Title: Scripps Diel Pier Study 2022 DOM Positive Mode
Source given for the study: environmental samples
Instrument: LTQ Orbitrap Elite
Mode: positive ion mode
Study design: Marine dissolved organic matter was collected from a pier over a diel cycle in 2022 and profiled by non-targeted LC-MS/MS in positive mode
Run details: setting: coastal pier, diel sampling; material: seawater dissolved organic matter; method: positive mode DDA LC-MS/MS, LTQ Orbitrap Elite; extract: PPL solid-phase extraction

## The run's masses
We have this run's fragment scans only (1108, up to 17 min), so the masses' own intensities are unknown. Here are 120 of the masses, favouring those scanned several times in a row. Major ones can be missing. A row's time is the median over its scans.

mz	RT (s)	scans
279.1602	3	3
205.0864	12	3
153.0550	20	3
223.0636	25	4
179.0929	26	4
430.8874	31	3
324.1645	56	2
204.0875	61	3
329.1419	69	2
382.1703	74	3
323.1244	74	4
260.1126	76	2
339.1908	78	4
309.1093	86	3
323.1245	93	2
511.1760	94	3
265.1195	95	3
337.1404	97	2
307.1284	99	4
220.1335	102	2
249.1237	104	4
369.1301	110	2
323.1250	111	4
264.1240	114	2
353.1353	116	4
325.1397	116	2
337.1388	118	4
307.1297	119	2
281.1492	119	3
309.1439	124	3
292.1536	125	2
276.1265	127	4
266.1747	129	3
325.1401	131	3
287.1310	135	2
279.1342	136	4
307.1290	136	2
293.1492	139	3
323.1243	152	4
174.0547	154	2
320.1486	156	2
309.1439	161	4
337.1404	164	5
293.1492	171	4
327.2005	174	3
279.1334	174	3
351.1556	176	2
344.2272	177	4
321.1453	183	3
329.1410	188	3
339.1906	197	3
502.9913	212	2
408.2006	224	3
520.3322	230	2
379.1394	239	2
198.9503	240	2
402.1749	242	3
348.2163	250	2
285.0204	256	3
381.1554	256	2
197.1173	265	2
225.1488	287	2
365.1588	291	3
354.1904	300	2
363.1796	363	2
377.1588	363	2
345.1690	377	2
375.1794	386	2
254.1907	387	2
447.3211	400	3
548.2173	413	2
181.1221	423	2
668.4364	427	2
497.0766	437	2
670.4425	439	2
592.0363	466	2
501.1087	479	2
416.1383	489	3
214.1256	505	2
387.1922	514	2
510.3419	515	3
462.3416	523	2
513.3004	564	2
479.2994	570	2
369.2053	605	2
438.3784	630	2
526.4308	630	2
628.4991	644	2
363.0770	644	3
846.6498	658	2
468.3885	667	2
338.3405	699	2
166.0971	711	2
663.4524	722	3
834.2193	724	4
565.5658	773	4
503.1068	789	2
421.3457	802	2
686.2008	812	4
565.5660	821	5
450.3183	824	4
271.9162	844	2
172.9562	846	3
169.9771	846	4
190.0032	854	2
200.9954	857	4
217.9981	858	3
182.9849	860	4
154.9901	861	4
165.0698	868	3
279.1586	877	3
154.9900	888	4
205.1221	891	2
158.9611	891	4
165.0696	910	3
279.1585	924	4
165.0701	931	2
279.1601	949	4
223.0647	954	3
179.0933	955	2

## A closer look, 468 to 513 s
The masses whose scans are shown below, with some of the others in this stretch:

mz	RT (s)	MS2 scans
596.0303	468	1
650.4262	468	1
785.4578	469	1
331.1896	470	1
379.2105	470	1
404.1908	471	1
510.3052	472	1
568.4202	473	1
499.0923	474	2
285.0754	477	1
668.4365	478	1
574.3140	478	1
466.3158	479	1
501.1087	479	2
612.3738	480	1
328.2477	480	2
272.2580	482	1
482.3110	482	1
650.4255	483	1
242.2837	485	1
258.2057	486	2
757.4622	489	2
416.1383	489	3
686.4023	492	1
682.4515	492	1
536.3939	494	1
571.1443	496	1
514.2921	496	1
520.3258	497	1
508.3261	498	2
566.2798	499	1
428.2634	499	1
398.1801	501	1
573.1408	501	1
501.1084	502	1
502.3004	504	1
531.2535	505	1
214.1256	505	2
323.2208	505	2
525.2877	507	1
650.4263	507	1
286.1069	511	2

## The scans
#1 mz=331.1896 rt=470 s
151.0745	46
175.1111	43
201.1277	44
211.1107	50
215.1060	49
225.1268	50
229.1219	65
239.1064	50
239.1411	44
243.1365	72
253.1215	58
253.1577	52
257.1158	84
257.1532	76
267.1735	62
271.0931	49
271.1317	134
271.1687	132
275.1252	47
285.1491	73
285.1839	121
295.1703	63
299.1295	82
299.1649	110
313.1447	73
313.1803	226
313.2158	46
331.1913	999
Mass differences fit CH2O2 to 285.1839, C4H8 to 275.1252, C2H4O2 to 271.1687, CH2O2 + H2O to 267.1735. No formula scored well. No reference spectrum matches.

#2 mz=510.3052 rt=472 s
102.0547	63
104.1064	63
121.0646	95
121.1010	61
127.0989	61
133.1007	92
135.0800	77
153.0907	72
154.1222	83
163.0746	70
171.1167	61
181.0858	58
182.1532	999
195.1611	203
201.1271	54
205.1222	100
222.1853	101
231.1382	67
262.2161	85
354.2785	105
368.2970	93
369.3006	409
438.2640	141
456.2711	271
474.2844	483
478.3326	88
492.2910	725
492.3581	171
Likely formula C27H43NO8 ([M+H]+, ion C27H44NO8+). Confidence 0.76.
Peak assignments: 474.2844: C27H40NO6+ (2 H2O lost); 456.2711: C27H38NO5+ (3 H2O lost); 369.3006: C25H39NO+•; 354.2785: C24H36NO+; 262.2161: C17H28NO+; 205.1222: C13H17O2+; 201.1271: C14H17O+; 182.1532: C11H20NO+; 181.0858: C10H13O3+; 171.1167: C13H15+; 163.0746: C10H11O2+; 154.1222: C9H16NO+; 153.0907: C9H13O2+; 135.0800: C9H11O+; 133.1007: C10H13+; 121.1010: C9H13+; 121.0646: C8H9O+; 104.1064: C5H14NO+; 102.0547: C4H8NO2+
Chance of each structure for C27H43NO8 [M+H]+: Veracevine, CC1CCC2N(C1)CC1C3(O)CC45OC6(O)C(O)CCC4(C)C6CCC5C3(O)CC(O)C1(O)C2(C)O 17%; CC1CCC2N(C1)CC1C(C(O)C(O)C3(O)C1CC14OC5(O)C(O)CCC1(C)C5CC(O)C34)C2(C)O 5%; something else 78%

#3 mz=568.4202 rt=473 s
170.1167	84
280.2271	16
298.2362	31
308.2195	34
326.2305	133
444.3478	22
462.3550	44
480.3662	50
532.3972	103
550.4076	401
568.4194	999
Ion formula probably C32H58NO7+. Confidence 0.82.
Peak assignments: 568.4194: precursor; 550.4076: C32H56NO6+ (H2O lost); 532.3972: C32H54NO5+ (2 H2O lost); 480.3662: C28H50NO5+ (C4H8O2 lost); 462.3550: C28H48NO4+; 326.2305: C18H32NO4+; 308.2195: C18H30NO3+; 298.2362: C17H32NO3+; 170.1167: C9H16NO2+

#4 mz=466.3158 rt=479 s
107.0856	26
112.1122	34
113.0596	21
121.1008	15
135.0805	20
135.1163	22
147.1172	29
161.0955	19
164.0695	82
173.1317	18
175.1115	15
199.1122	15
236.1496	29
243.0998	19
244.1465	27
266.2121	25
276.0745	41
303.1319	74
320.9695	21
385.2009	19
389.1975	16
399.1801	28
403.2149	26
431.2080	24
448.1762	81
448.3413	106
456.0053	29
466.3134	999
Ion formula probably C26H44NO6+.

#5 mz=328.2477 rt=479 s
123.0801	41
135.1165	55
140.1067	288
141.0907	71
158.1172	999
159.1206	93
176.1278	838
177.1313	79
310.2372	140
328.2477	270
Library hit: CC(C)CC1NC(=O)CCCCCCCC(C)OC(=O)CC1O; C18H33NO4; [M+H]+.
Peak assignments: 328.2477: precursor; 310.2372: C18H32NO3+ (H2O lost); 176.1278: C8H18NO3+; 158.1172: C8H16NO2+; 140.1067: C8H14NO+; 135.1165: C10H15+; 123.0801: C8H11O+

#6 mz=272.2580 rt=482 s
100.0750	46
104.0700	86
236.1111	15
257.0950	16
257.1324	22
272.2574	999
Likely formula C16H33NO2 ([M+H]+, ion C16H34NO2+). Confidence 0.83.
Peak assignments: 272.2574: precursor; 104.0700: C4H10NO2+; 100.0750: C5H10NO+
Chance of each structure: 2-(Dodecyldimethylammonio)acetate, CCCCCCCCCCCC[N+](C)(C)CC(=O)[O-] as [M+H]+ 38%; Dodecyl methacrylate, C=C(C)C(=O)OCCCCCCCCCCCC as [M+NH4]+ 4%; something else 58%

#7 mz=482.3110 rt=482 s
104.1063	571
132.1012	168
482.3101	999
Candidate ion formulas, none certain: C26H44NO7+ 0.74. Under C26H44NO7+: peaks explained: 132.1012 C6H14NO2+, 104.1063 C5H14NO+. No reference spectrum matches.

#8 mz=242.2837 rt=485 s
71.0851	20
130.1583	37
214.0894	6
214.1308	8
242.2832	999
Ion formula C16H36N+; adduct and structure open. Confidence 1.00. Likely class: Organonitrogen compounds.
Peak assignments: 242.2832: precursor; 130.1583: C8H20N+; 71.0851: C5H11+

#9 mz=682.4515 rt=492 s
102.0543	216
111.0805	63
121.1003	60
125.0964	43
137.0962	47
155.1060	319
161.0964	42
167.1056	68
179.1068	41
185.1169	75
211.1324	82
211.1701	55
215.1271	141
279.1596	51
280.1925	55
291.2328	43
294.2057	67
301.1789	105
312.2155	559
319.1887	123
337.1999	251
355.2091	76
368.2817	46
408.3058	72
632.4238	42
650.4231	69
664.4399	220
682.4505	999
Formula C37H63NO10 ([M+H]+), rings plus double bonds: 7. No structure assigned.
Peak assignments: 682.4505: precursor; 664.4399: C37H62NO9+ (H2O lost); 650.4231: C36H60NO9+ (CH4O lost); 355.2091: C19H31O6+; 337.1999: C19H29O5+; 319.1887: C19H27O4+; 312.2155: C17H30NO4+; 301.1789: C19H25O3+; 294.2057: C17H28NO3+; 215.1271: C11H19O4+; 211.1324: C12H19O3+; 185.1169: C10H17O3+; 179.1068: C11H15O2+; 167.1056: C10H15O2+; 155.1060: C9H15O2+; 137.0962: C9H13O+; 125.0964: C8H13O+; 121.1003: C9H13+; 111.0805: C7H11O+; 102.0543: C4H8NO2+

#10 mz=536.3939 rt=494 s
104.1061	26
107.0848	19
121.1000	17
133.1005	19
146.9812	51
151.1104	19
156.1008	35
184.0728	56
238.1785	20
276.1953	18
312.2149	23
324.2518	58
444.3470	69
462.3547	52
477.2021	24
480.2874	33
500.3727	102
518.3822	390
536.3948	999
Ion formula probably C31H54NO6+. A better scan would help confirm this. Confidence 0.60.
Peak assignments: 536.3948: precursor; 518.3822: C31H52NO5+ (H2O lost); 500.3727: C31H50NO4+ (2 H2O lost); 462.3547: C28H48NO4+ (C3H6O2 lost); 324.2518: C19H34NO3+; 312.2149: C17H30NO4+; 276.1953: C17H26NO2+; 238.1785: C14H24NO2+; 156.1008: C8H14NO2+; 151.1104: C10H15O+; 133.1005: C10H13+; 121.1000: C9H13+; 107.0848: C8H11+; 104.1061: C5H14NO+

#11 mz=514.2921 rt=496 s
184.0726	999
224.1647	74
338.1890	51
[M+H]+ of LPC 18:5, C26H44NO7P (rule-based lipid annotation). The chain is known only by its carbons and double bonds.
Peak assignments: 184.0726: C5H15NO4P+

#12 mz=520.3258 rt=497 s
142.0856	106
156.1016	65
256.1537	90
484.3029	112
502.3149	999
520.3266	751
Ion formula probably C29H46NO7+. Confidence 0.85.
Peak assignments: 520.3266: precursor; 502.3149: C29H44NO6+ (H2O lost); 484.3029: C29H42NO5+ (2 H2O lost); 256.1537: C13H22NO4+; 156.1016: C8H14NO2+; 142.0856: C7H12NO2+

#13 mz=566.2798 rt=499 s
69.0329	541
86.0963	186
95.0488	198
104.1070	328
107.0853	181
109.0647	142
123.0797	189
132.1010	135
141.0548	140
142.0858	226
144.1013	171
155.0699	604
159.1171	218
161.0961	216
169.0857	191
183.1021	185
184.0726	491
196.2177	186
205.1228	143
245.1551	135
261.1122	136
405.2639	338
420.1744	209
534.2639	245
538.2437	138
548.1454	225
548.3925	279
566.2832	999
By mass alone: 169.0857 C9H13O3+, 155.0699 C8H11O3+, 144.1013 C7H14NO2+, 142.0858 C7H12NO2+, 132.1010 C6H14NO2+, 123.0797 C8H11O+, 109.0647 C7H9O+, 107.0853 C8H11+, 104.1070 C5H14NO+, 95.0488 C6H7O+, 86.0963 C5H12N+, 69.0329 C4H5O+. No formula scored well. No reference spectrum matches.

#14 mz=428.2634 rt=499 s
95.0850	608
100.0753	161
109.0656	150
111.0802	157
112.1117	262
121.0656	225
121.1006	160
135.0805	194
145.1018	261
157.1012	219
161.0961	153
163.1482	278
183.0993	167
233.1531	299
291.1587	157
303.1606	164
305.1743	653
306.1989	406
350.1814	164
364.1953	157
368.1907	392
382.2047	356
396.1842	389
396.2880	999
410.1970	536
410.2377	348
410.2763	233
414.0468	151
By mass alone: 121.1006 C9H13+, 112.1117 C7H14N+, 111.0802 C7H11O+, 100.0753 C5H10NO+, 95.0850 C7H11+. No formula scored well. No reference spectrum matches.

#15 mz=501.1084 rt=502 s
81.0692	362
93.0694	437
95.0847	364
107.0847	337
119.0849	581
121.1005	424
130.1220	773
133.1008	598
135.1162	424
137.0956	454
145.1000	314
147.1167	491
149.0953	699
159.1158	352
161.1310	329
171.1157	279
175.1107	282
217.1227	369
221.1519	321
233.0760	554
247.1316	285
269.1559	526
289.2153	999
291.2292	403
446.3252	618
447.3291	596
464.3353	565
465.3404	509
By mass alone: 171.1157 C13H15+, 161.1310 C12H17+, 159.1158 C12H15+, 149.0953 C10H13O+, 147.1167 C11H15+, 145.1000 C11H13+, 137.0956 C9H13O+, 135.1162 C10H15+, 133.1008 C10H13+, 130.1220 C7H16NO+, 121.1005 C9H13+, 119.0849 C9H11+, 107.0847 C8H11+, 95.0847 C7H11+, 93.0694 C7H9+, 81.0692 C6H9+. No formula scored well. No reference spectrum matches.

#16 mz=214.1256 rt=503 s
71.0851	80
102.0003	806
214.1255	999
C11H19NOS, seen as [M+H]+; assigned to Octhilinone, CCCCCCCCn1sccc1=O. Confidence 0.97.
Peak assignments: 214.1255: precursor; 102.0003: C3H4NOS+; 71.0851: C5H11+ (piece *CCCCC)
Chance of each structure for C11H19NOS [M+H]+: Octhilinone, CCCCCCCCn1sccc1=O 97%; something else 3%

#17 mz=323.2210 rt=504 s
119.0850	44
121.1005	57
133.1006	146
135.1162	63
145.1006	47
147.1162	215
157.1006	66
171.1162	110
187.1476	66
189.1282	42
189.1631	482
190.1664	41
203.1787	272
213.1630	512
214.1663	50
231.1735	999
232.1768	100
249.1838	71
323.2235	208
Ion formula C19H31O4+; adduct and structure open. Confidence 1.00.
Peak assignments: 323.2235: precursor; 249.1838: C16H25O2+ (C3H6O2 lost); 231.1735: C16H23O+ (C3H8O3 lost); 213.1630: C16H21+; 203.1787: C15H23+; 189.1631: C14H21+; 187.1476: C14H19+; 171.1162: C13H15+; 157.1006: C12H13+; 147.1162: C11H15+; 145.1006: C11H13+; 135.1162: C10H15+; 133.1006: C10H13+; 121.1005: C9H13+; 119.0850: C9H11+

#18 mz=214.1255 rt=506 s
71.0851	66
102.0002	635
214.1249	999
C11H19NOS, seen as [M+H]+; assigned to Octhilinone, CCCCCCCCn1sccc1=O. Confidence 0.97.
Peak assignments: 214.1249: precursor; 102.0002: C3H4NOS+; 71.0851: C5H11+ (piece *CCCCC)
Chance of each structure for C11H19NOS [M+H]+: Octhilinone, CCCCCCCCn1sccc1=O 97%; something else 3%

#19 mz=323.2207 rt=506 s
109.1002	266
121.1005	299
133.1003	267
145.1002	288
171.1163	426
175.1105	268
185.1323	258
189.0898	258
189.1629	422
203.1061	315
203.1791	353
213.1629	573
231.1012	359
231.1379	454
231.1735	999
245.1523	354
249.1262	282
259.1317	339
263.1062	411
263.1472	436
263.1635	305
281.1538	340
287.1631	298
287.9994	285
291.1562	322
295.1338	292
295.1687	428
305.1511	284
Ion formula probably C19H31O4+.

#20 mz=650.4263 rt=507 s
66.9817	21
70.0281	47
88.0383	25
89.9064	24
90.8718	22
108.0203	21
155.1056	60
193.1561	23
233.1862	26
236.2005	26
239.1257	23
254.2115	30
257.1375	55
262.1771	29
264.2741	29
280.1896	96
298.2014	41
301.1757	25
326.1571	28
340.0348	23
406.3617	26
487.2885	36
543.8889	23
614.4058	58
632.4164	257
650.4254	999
By mass alone: 155.1056 C9H15O2+, 88.0383 C3H6NO2+, 70.0281 C3H4NO+. No formula scored well. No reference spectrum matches.

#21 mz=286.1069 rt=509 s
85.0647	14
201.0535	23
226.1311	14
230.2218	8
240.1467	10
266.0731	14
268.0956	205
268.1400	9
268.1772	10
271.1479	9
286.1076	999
Likely formula C16H15NO4 ([M+H]+, ion C16H16NO4+). Confidence 0.93.
Peak assignments: 286.1076: precursor; 268.0956: C16H14NO3+ (H2O lost); 201.0535: C12H9O3+ (C4H7NO lost); 85.0647: C5H9O+
Chance of each structure for C16H15NO4 [M+H]+: Coumarin 343, O=C(O)c1cc2cc3c4c(c2oc1=O)CCCN4CCC3 40%; O=C1c2cc3c(cc2C2=CC(O)CC4CCN1C24)OCO3 14%; something else 46%

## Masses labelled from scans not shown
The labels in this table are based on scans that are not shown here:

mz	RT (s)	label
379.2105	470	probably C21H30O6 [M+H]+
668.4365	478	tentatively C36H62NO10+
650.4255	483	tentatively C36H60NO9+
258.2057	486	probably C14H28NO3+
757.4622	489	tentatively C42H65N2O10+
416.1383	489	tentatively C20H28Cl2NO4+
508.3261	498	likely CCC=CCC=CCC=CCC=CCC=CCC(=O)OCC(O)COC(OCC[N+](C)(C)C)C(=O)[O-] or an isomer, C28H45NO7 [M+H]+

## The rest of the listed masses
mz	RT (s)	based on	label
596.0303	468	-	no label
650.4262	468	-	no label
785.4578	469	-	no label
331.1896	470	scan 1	no label
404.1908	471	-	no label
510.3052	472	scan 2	probably C27H43NO8 [M+H]+
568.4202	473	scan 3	tentatively C32H58NO7+
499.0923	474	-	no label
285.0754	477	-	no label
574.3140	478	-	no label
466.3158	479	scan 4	tentatively C26H44NO6+
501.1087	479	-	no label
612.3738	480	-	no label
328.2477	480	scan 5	putatively CC(C)CC1NC(=O)CCCCCCCC(C)OC(=O)CC1O, C18H33NO4 [M+H]+
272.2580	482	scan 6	probably C16H33NO2 [M+H]+
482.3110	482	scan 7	no label
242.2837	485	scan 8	C16H36N+
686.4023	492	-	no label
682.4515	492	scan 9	probably C37H63NO10 [M+H]+
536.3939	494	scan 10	tentatively C31H54NO6+
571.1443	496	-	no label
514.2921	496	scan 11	LPC 18:5, C26H44NO7P [M+H]+
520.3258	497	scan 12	tentatively C29H46NO7+
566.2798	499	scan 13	no label
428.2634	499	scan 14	no label
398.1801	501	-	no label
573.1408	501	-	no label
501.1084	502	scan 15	no label
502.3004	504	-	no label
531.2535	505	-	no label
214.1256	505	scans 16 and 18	Octhilinone, C11H19NOS [M+H]+, usually a lab contaminant
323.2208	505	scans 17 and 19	C19H31O4+
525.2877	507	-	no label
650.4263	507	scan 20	no label
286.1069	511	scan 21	probably C16H15NO4 [M+H]+